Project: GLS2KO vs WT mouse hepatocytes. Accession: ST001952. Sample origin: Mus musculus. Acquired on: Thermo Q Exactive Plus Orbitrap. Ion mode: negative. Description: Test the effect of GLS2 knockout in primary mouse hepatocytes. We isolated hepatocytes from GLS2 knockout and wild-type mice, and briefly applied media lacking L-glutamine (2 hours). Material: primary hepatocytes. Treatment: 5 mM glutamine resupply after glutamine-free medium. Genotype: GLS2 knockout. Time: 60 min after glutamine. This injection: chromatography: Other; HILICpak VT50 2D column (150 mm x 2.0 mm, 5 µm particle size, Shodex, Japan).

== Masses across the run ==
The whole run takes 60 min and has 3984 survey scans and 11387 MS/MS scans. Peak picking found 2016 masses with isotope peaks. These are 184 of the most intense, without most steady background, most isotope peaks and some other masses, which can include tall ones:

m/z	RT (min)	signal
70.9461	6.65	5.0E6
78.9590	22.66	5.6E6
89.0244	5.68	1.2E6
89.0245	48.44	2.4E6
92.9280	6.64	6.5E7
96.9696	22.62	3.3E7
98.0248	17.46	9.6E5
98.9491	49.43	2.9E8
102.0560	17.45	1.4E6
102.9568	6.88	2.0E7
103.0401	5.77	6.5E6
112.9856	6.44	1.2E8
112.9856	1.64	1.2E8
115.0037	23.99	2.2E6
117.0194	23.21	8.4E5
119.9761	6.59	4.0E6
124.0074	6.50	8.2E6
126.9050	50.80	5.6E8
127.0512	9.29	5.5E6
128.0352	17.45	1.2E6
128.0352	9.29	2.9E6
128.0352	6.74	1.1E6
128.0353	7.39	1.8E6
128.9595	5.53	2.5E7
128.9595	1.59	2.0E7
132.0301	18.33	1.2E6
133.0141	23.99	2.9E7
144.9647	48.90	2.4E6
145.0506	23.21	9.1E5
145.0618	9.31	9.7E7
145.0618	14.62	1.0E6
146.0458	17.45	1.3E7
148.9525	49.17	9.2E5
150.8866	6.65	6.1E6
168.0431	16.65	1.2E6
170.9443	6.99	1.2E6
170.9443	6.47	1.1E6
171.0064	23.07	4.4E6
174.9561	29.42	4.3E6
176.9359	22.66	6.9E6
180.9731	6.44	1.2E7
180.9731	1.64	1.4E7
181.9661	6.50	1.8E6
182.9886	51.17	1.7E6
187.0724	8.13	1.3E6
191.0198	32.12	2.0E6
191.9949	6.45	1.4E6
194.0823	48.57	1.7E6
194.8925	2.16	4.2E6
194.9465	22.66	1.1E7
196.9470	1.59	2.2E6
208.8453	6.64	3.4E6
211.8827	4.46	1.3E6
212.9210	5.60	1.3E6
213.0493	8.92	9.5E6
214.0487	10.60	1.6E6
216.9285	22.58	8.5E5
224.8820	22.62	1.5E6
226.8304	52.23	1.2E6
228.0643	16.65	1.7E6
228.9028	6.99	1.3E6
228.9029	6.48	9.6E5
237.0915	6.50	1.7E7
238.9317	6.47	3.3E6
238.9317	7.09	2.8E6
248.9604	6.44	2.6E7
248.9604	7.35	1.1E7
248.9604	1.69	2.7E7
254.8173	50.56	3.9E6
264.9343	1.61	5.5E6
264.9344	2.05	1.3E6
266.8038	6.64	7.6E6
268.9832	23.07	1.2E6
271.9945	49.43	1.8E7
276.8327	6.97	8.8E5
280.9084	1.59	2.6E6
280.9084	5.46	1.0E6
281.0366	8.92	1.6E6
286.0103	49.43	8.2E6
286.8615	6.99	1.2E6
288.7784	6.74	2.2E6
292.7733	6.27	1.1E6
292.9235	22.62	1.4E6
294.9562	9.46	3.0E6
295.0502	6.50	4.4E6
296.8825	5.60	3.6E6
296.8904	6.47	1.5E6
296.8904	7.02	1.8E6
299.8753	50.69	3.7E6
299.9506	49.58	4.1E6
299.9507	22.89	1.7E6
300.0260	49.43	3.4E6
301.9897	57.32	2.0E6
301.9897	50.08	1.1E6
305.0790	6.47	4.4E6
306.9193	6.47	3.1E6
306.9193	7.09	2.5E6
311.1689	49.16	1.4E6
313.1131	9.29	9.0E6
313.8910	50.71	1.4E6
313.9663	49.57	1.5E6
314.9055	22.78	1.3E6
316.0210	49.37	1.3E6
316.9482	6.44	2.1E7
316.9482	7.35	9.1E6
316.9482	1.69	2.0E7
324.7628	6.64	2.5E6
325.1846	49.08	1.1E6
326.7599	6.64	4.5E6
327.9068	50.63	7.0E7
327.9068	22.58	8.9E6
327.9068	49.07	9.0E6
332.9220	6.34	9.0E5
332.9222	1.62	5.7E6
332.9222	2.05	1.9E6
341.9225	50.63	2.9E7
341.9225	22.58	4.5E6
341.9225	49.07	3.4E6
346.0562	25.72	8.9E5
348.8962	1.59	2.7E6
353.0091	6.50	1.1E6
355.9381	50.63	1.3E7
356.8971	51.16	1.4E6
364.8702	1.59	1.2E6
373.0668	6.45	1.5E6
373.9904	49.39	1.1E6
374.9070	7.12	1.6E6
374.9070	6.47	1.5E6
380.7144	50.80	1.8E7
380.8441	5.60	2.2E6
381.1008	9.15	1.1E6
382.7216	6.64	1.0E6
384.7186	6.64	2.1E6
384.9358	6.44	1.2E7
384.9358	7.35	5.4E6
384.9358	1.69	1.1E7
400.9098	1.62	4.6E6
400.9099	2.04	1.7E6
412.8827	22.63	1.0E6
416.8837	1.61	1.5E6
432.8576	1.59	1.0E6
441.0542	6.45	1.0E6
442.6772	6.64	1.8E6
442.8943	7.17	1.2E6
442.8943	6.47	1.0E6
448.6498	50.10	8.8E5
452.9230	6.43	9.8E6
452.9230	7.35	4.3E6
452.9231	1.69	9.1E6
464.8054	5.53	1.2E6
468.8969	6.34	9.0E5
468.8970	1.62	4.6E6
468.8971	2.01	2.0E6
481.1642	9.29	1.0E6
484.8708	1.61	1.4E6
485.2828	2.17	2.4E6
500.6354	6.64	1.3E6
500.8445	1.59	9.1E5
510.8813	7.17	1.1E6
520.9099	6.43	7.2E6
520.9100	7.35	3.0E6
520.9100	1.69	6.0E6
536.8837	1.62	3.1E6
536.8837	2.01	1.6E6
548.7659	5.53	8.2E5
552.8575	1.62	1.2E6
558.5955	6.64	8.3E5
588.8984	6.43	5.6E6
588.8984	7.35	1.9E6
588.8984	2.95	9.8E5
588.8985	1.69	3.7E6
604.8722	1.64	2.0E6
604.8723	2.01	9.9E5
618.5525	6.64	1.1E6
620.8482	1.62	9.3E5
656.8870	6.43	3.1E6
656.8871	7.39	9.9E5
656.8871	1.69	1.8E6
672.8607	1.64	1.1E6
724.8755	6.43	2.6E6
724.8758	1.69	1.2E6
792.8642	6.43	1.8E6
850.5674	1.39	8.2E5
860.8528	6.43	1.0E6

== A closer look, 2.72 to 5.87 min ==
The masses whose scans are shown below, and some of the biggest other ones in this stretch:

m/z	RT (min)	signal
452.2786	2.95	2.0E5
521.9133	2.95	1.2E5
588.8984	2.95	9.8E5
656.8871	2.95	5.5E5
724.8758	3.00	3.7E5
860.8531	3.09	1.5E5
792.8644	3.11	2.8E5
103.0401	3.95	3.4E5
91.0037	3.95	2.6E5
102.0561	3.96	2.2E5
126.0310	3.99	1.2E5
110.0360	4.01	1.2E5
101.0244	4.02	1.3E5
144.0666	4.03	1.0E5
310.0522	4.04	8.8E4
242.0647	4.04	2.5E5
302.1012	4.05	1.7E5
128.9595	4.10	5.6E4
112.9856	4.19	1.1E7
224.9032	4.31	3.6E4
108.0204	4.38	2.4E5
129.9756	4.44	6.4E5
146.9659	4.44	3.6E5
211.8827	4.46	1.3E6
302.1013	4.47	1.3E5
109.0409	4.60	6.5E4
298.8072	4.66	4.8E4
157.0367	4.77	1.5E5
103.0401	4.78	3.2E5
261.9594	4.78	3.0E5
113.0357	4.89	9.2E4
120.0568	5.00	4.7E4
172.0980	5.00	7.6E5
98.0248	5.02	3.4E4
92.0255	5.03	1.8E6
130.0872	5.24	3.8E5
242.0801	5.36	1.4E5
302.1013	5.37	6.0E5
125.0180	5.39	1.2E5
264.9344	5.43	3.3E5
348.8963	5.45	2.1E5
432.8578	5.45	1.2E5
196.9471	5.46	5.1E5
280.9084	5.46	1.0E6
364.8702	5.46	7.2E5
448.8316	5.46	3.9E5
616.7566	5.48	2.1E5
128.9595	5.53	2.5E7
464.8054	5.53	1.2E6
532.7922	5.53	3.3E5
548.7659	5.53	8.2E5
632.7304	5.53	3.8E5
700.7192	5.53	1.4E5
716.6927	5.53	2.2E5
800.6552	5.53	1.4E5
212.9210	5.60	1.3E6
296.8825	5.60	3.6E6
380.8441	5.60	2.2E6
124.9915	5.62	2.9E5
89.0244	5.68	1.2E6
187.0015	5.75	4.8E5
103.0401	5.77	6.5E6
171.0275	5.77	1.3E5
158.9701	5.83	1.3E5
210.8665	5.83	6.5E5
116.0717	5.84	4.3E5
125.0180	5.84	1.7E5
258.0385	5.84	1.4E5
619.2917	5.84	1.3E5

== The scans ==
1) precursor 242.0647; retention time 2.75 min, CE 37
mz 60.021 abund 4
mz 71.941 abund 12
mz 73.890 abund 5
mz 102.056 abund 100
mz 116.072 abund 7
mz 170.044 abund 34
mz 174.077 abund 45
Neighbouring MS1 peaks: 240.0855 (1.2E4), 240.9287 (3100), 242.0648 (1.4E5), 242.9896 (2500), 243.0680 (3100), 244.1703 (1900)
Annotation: Likely formula C7H13NO4 ([M-H+HCOONa]-, ion C8H13NNaO6-). Another ion of the same compound would help confirm this. Estimated probability 0.92.
Peak formulas, by exact mass:
102.056 C4H8NO2-
116.072 C5H10NO2-
170.044 C5H9NNaO4- loss of C3H4O2
174.077 C7H12NO4- loss of CHNaO2

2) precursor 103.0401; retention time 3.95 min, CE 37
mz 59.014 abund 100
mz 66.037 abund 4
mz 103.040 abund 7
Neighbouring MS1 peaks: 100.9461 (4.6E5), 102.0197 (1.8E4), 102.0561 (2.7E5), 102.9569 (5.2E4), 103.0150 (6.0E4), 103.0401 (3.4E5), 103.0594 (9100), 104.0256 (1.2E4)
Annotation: The ion is C4H7O3-. A better scan would help confirm this. Estimated probability 0.98.
Peak formulas, by exact mass:
59.014 C2H3O2- loss of C2H4O
103.040 C4H7O3- (precursor)

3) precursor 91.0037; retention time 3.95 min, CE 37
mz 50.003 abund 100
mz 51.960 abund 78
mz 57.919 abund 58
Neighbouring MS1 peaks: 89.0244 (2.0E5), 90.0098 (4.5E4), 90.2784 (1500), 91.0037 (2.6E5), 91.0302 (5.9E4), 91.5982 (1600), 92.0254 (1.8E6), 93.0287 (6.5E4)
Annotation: Tentative composition C2H3O4-.

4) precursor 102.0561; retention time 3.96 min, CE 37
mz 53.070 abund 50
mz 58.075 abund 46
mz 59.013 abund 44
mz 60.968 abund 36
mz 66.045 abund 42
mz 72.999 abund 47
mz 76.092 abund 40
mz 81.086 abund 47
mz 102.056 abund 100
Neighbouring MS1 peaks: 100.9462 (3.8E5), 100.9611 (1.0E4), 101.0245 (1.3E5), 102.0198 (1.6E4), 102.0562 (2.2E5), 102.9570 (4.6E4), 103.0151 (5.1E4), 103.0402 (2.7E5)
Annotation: Likely formula C4H9NO2 ([M-H]-, ion C4H8NO2-). Some main peaks are unassigned, so the spectrum may be mixed.

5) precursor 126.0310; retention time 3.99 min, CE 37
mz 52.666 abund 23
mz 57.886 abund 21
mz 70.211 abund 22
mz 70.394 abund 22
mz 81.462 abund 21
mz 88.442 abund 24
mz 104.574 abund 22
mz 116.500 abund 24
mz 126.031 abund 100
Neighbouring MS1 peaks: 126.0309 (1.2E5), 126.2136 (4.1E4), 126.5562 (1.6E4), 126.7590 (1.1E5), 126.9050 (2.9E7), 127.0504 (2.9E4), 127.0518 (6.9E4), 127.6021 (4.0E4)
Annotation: Tentative composition C4H4N3O2-. A better scan would help confirm this. Some main peaks are unassigned, so the spectrum may be mixed.

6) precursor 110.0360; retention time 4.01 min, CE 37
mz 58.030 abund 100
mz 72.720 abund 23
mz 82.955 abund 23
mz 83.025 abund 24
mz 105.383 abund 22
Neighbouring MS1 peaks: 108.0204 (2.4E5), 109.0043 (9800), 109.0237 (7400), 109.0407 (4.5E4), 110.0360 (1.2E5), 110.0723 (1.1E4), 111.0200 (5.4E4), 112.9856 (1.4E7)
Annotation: Likely formula C4H5N3O ([M-H]-, ion C4H4N3O-).

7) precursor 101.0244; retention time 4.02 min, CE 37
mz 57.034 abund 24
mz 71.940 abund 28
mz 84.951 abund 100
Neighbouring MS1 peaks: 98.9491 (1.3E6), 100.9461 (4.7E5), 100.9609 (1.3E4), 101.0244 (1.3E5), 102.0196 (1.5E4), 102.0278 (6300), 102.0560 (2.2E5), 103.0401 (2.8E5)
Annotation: The ion is C4H5O3-. The spectrum may be mixed.

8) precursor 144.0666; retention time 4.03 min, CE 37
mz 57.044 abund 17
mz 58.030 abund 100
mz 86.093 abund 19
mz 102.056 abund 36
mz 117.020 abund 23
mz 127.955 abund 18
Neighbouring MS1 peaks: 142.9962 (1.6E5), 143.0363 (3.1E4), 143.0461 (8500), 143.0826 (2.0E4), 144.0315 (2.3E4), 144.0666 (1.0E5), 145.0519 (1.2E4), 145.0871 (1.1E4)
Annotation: Likely formula C6H11NO3 ([M-H]-, ion C6H10NO3-). A better scan would help confirm this. Estimated probability 0.78.
Peak formulas, by exact mass:
58.030 C2H4NO- loss of C4H6O2
102.056 C4H8NO2- loss of C2H2O
Possible structures for C6H11NO3 [M-H]- (probability):
4-acetamidobutanoate, CC(=O)NCCCC(=O)O, p=32%
none of these, p=68%

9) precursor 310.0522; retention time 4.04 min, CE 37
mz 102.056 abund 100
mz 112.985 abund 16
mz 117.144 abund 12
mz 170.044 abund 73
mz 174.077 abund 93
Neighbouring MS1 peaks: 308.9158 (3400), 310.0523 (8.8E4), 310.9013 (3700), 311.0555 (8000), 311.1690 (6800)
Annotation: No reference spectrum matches. Tentative formulas, best first: C8H12N3O10- 0.13.

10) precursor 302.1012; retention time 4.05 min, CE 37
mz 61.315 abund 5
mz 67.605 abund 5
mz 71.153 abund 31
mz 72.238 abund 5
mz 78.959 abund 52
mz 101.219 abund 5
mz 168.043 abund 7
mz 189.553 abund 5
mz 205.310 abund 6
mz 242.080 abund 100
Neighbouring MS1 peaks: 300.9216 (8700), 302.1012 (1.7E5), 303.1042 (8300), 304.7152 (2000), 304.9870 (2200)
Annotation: The ion is C9H21NO8P-. Estimated probability 1.00. Class: Organic phosphoric acids and derivatives.
Peak formulas, by exact mass:
78.959 O3P-
168.043 C4H11NO4P-
242.080 C7H17NO6P- loss of C2H4O2
Possible structures (probability):
Glycero-3-phosphocholine, C[N+](C)(C)CCOP(=O)([O-])OCC(O)CO as [M+HCOO]-, p=28%
CN(C)CCOP(=O)(O)OCC(O)CO as [M+CH3COO]-, p=9%
beta-glycerylphosphocholine, C[N+](C)(C)CCOP(=O)([O-])OC(CO)CO as [M+HCOO]-, p=5%
none of these, p=58%

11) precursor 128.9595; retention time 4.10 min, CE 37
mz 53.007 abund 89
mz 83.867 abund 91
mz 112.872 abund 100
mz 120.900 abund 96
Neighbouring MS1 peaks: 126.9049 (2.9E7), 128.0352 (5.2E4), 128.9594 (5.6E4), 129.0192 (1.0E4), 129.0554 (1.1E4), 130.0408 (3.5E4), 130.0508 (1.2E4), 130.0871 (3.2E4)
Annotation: Likely inorganic or metal-containing ion. Estimated probability 0.65.

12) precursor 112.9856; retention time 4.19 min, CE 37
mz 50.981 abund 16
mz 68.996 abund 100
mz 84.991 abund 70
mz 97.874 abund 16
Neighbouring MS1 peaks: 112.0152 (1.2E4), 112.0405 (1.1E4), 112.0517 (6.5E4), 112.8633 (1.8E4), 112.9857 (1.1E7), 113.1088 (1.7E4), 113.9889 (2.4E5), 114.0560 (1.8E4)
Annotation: Likely formula C2HF3O2 ([M-H]-, ion C2F3O2-). Estimated probability 0.98.
Peak formulas, by exact mass:
68.996 CF3- loss of CO2
84.991 CF3O- loss of CO
Possible structures for C2HF3O2 [M-H]- (probability):
Trifluoroacetic acid, O=C(O)C(F)(F)F, p=41%
2,2-difluoro-2-hydroxyacetyl fluoride, O=C(F)C(O)(F)F, p=19%
fluoro 2,2-difluoroacetate, O=C(OF)C(F)F, p=4%
none of these, p=36%

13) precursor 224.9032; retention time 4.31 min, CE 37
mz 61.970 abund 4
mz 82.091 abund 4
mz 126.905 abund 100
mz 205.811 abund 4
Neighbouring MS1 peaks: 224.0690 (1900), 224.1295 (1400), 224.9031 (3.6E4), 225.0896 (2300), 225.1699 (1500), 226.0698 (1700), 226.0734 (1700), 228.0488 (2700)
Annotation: Likely inorganic or metal-containing ion. Estimated probability 0.65.

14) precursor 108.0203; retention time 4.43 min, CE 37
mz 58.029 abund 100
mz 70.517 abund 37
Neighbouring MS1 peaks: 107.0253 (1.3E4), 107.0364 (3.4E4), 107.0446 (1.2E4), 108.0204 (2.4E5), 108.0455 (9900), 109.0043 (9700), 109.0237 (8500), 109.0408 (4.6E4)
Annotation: The ion is C4H2N3O-. A better scan would help confirm this. Some main peaks are unassigned, so the spectrum may be mixed.

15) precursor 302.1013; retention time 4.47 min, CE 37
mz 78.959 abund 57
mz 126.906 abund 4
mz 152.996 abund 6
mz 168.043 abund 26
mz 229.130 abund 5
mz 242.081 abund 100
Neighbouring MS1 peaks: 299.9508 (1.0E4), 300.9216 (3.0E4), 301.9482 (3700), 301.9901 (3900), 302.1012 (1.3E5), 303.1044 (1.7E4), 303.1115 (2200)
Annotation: The ion is C9H21NO8P-. Estimated probability 1.00.
Peak formulas, by exact mass:
78.959 O3P-
152.996 C3H6O5P-
168.043 C4H11NO4P-
242.081 C7H17NO6P- loss of C2H4O2
Possible structures (probability):
Glycero-3-phosphocholine, C[N+](C)(C)CCOP(=O)([O-])OCC(O)CO as [M+HCOO]-, p=28%
CN(C)CCOP(=O)(O)OCC(O)CO as [M+CH3COO]-, p=9%
beta-glycerylphosphocholine, C[N+](C)(C)CCOP(=O)([O-])OC(CO)CO as [M+HCOO]-, p=5%
none of these, p=58%

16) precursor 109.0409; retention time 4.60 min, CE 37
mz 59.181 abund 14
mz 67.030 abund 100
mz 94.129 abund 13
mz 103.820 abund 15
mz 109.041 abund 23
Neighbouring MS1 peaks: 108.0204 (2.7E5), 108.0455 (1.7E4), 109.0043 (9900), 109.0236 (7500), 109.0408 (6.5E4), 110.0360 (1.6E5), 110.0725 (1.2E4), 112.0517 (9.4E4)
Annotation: Tentative composition C5H5N2O-. Another ion of the same compound would help confirm this. Estimated probability 0.89.
Peak formulas, by exact mass:
67.030 C3H3N2- loss of C2H2O
109.041 C5H5N2O- (precursor)

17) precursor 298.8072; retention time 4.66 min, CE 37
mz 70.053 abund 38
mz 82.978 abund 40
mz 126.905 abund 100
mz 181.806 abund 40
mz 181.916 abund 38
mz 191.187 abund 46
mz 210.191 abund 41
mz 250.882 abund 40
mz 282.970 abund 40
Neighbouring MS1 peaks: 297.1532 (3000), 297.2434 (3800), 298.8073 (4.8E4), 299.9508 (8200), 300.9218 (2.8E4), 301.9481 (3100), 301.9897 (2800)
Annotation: Likely inorganic or metal-containing ion. Estimated probability 0.65.

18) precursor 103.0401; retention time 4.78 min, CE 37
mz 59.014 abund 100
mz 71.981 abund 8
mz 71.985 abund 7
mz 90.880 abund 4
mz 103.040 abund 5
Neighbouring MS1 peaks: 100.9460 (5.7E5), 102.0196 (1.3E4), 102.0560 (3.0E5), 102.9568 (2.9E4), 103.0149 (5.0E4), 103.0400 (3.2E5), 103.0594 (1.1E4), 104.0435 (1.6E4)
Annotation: The ion is C4H7O3-. Estimated probability 1.00.
Peak formulas, by exact mass:
59.014 C2H3O2- loss of C2H4O
103.040 C4H7O3- (precursor)

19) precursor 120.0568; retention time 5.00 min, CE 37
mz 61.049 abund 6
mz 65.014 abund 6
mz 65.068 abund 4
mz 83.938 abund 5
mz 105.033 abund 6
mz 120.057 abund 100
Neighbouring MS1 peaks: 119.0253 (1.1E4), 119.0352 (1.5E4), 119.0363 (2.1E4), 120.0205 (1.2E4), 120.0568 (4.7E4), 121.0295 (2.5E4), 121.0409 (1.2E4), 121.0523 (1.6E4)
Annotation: The ion is C6H6N3-.

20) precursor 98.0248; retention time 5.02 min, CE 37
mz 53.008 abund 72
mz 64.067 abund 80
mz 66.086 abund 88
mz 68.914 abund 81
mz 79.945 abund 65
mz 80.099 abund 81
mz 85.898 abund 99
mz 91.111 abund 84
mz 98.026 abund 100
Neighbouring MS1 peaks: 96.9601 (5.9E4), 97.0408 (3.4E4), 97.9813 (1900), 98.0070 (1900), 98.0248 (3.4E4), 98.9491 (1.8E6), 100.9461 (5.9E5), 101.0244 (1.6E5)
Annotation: Tentative composition C4H4NO2-. Some main peaks are unassigned, so the spectrum may be mixed.

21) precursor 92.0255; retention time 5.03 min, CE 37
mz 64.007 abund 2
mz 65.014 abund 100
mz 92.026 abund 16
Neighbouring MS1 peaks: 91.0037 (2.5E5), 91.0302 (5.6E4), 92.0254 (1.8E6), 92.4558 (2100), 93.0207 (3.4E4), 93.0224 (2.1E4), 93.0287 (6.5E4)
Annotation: Likely formula C4H3N3 ([M-H]-, ion C4H2N3-). Estimated probability 0.99.
Peak formulas, by exact mass:
65.014 C3HN2- loss of HCN
92.026 C4H2N3- (precursor)
Possible structures for C4H3N3 [M-H]- (probability):
2-(aminomethylidene)propanedinitrile, N#CC(C#N)=CN, p=47%
2-aminobut-2-enedinitrile, N#CC=C(N)C#N, p=5%
1H-pyrazole-4-carbonitrile, N#Cc1cn[nH]c1, p=4%
none of these, p=44%

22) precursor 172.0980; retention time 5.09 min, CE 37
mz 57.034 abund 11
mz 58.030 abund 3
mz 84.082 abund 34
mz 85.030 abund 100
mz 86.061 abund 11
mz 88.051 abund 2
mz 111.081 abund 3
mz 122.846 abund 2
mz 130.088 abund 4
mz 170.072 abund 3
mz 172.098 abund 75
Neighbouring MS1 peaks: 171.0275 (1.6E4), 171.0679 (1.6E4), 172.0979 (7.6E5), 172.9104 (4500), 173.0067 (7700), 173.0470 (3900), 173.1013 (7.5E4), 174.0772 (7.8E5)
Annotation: Likely formula C8H15NO3 ([M-H]-, ion C8H14NO3-). Estimated probability 0.99.
Peak formulas, by exact mass:
57.034 C3H5O-
84.082 C5H10N- loss of C3H4O3
85.030 C4H5O2- loss of C4H9NO
86.061 C4H8NO- loss of C4H6O2
172.098 C8H14NO3- (precursor)
Possible structures for C8H15NO3 [M-H]- (probability):
CC(C)(C(=O)O)N1CCOCC1, p=33%
none of these, p=67%

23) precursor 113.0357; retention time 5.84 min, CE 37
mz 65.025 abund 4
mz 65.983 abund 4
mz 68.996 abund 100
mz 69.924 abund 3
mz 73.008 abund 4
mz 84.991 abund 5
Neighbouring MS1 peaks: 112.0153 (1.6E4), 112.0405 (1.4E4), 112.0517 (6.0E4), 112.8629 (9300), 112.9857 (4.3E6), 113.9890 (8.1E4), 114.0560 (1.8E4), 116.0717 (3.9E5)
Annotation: Likely formula C4H6N2O2 ([M-H]-, ion C4H5N2O2-). Some main peaks are unassigned, so the spectrum may be mixed. The spectrum may be mixed.

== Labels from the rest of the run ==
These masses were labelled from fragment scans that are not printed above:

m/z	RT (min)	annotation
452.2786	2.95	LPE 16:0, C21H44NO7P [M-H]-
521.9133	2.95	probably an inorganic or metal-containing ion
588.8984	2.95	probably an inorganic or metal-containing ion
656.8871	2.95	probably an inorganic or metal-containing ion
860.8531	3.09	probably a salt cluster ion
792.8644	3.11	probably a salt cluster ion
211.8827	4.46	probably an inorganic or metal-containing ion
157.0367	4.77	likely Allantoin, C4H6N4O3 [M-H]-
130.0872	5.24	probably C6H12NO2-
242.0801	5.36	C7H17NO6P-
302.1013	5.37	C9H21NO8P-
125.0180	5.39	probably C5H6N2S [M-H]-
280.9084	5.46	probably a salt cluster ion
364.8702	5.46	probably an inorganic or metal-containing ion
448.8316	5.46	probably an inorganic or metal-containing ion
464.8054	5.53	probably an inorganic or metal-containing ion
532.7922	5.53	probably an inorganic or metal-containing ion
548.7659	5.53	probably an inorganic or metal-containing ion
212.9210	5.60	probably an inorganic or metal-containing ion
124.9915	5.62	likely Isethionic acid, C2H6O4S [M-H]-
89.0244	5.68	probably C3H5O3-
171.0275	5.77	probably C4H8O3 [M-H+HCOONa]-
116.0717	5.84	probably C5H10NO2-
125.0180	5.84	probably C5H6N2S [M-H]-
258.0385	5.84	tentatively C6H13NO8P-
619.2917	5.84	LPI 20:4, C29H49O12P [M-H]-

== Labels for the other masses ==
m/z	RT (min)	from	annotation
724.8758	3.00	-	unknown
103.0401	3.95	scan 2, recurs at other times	probably C4H7O3- (perhaps background, or a peak's tail)
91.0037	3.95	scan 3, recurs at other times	tentatively C2H3O4- (perhaps background, or a peak's tail)
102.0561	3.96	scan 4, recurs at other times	probably C4H9NO2 [M-H]- (the spectrum may be mixed) (perhaps background, or a peak's tail)
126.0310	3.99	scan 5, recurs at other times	tentatively C4H4N3O2- (the spectrum may be mixed) (perhaps background, or a peak's tail)
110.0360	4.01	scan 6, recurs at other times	probably C4H5N3O [M-H]- (perhaps background, or a peak's tail)
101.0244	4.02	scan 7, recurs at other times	probably C4H5O3- (the spectrum may be mixed) (perhaps background, or a peak's tail)
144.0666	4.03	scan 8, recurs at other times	probably C6H11NO3 [M-H]- (perhaps background, or a peak's tail)
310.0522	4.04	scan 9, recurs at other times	unknown (perhaps background, or a peak's tail)
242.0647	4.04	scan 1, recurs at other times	probably C7H13NO4 [M-H+HCOONa]- (perhaps background, or a peak's tail)
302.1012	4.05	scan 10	C9H21NO8P-
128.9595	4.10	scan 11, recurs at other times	probably an inorganic or metal-containing ion (perhaps background, or a peak's tail)
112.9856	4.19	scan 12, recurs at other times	probably C2HF3O2 [M-H]- (perhaps background, or a peak's tail)
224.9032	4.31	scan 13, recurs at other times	probably an inorganic or metal-containing ion (perhaps background, or a peak's tail)
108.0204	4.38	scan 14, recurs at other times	probably C4H2N3O- (the spectrum may be mixed) (perhaps background, or a peak's tail)
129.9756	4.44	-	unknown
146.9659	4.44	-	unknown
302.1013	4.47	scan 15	C9H21NO8P-
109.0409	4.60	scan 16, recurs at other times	tentatively C5H5N2O- (perhaps background, or a peak's tail)
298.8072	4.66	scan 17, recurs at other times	probably an inorganic or metal-containing ion (perhaps background, or a peak's tail)
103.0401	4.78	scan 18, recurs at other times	C4H7O3- (perhaps background, or a peak's tail)
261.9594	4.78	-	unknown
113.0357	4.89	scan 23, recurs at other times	probably C4H6N2O2 [M-H]- (the spectrum may be mixed) (perhaps background, or a peak's tail)
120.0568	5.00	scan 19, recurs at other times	probably C6H6N3- (perhaps background, or a peak's tail)
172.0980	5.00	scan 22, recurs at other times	probably C8H15NO3 [M-H]- (perhaps background, or a peak's tail)
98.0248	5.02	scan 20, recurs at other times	tentatively C4H4NO2- (the spectrum may be mixed) (perhaps background, or a peak's tail)
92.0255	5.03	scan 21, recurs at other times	probably C4H3N3 [M-H]- (perhaps background, or a peak's tail)
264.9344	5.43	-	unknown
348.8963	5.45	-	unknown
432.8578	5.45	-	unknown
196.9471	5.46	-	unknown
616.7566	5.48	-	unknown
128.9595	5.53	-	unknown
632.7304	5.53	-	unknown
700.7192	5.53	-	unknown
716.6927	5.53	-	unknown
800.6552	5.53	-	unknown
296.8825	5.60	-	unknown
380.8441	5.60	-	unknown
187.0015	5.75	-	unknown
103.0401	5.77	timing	probably [M-H]- of the molecule that gives 171.0275 (C4H8O3)
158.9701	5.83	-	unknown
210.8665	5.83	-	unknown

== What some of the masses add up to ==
- At 5.77 min, 2 masses probably come from one molecule, C4H8O3: 171.0275 [M-H+HCOONa]- and 103.0401 [M-H]-.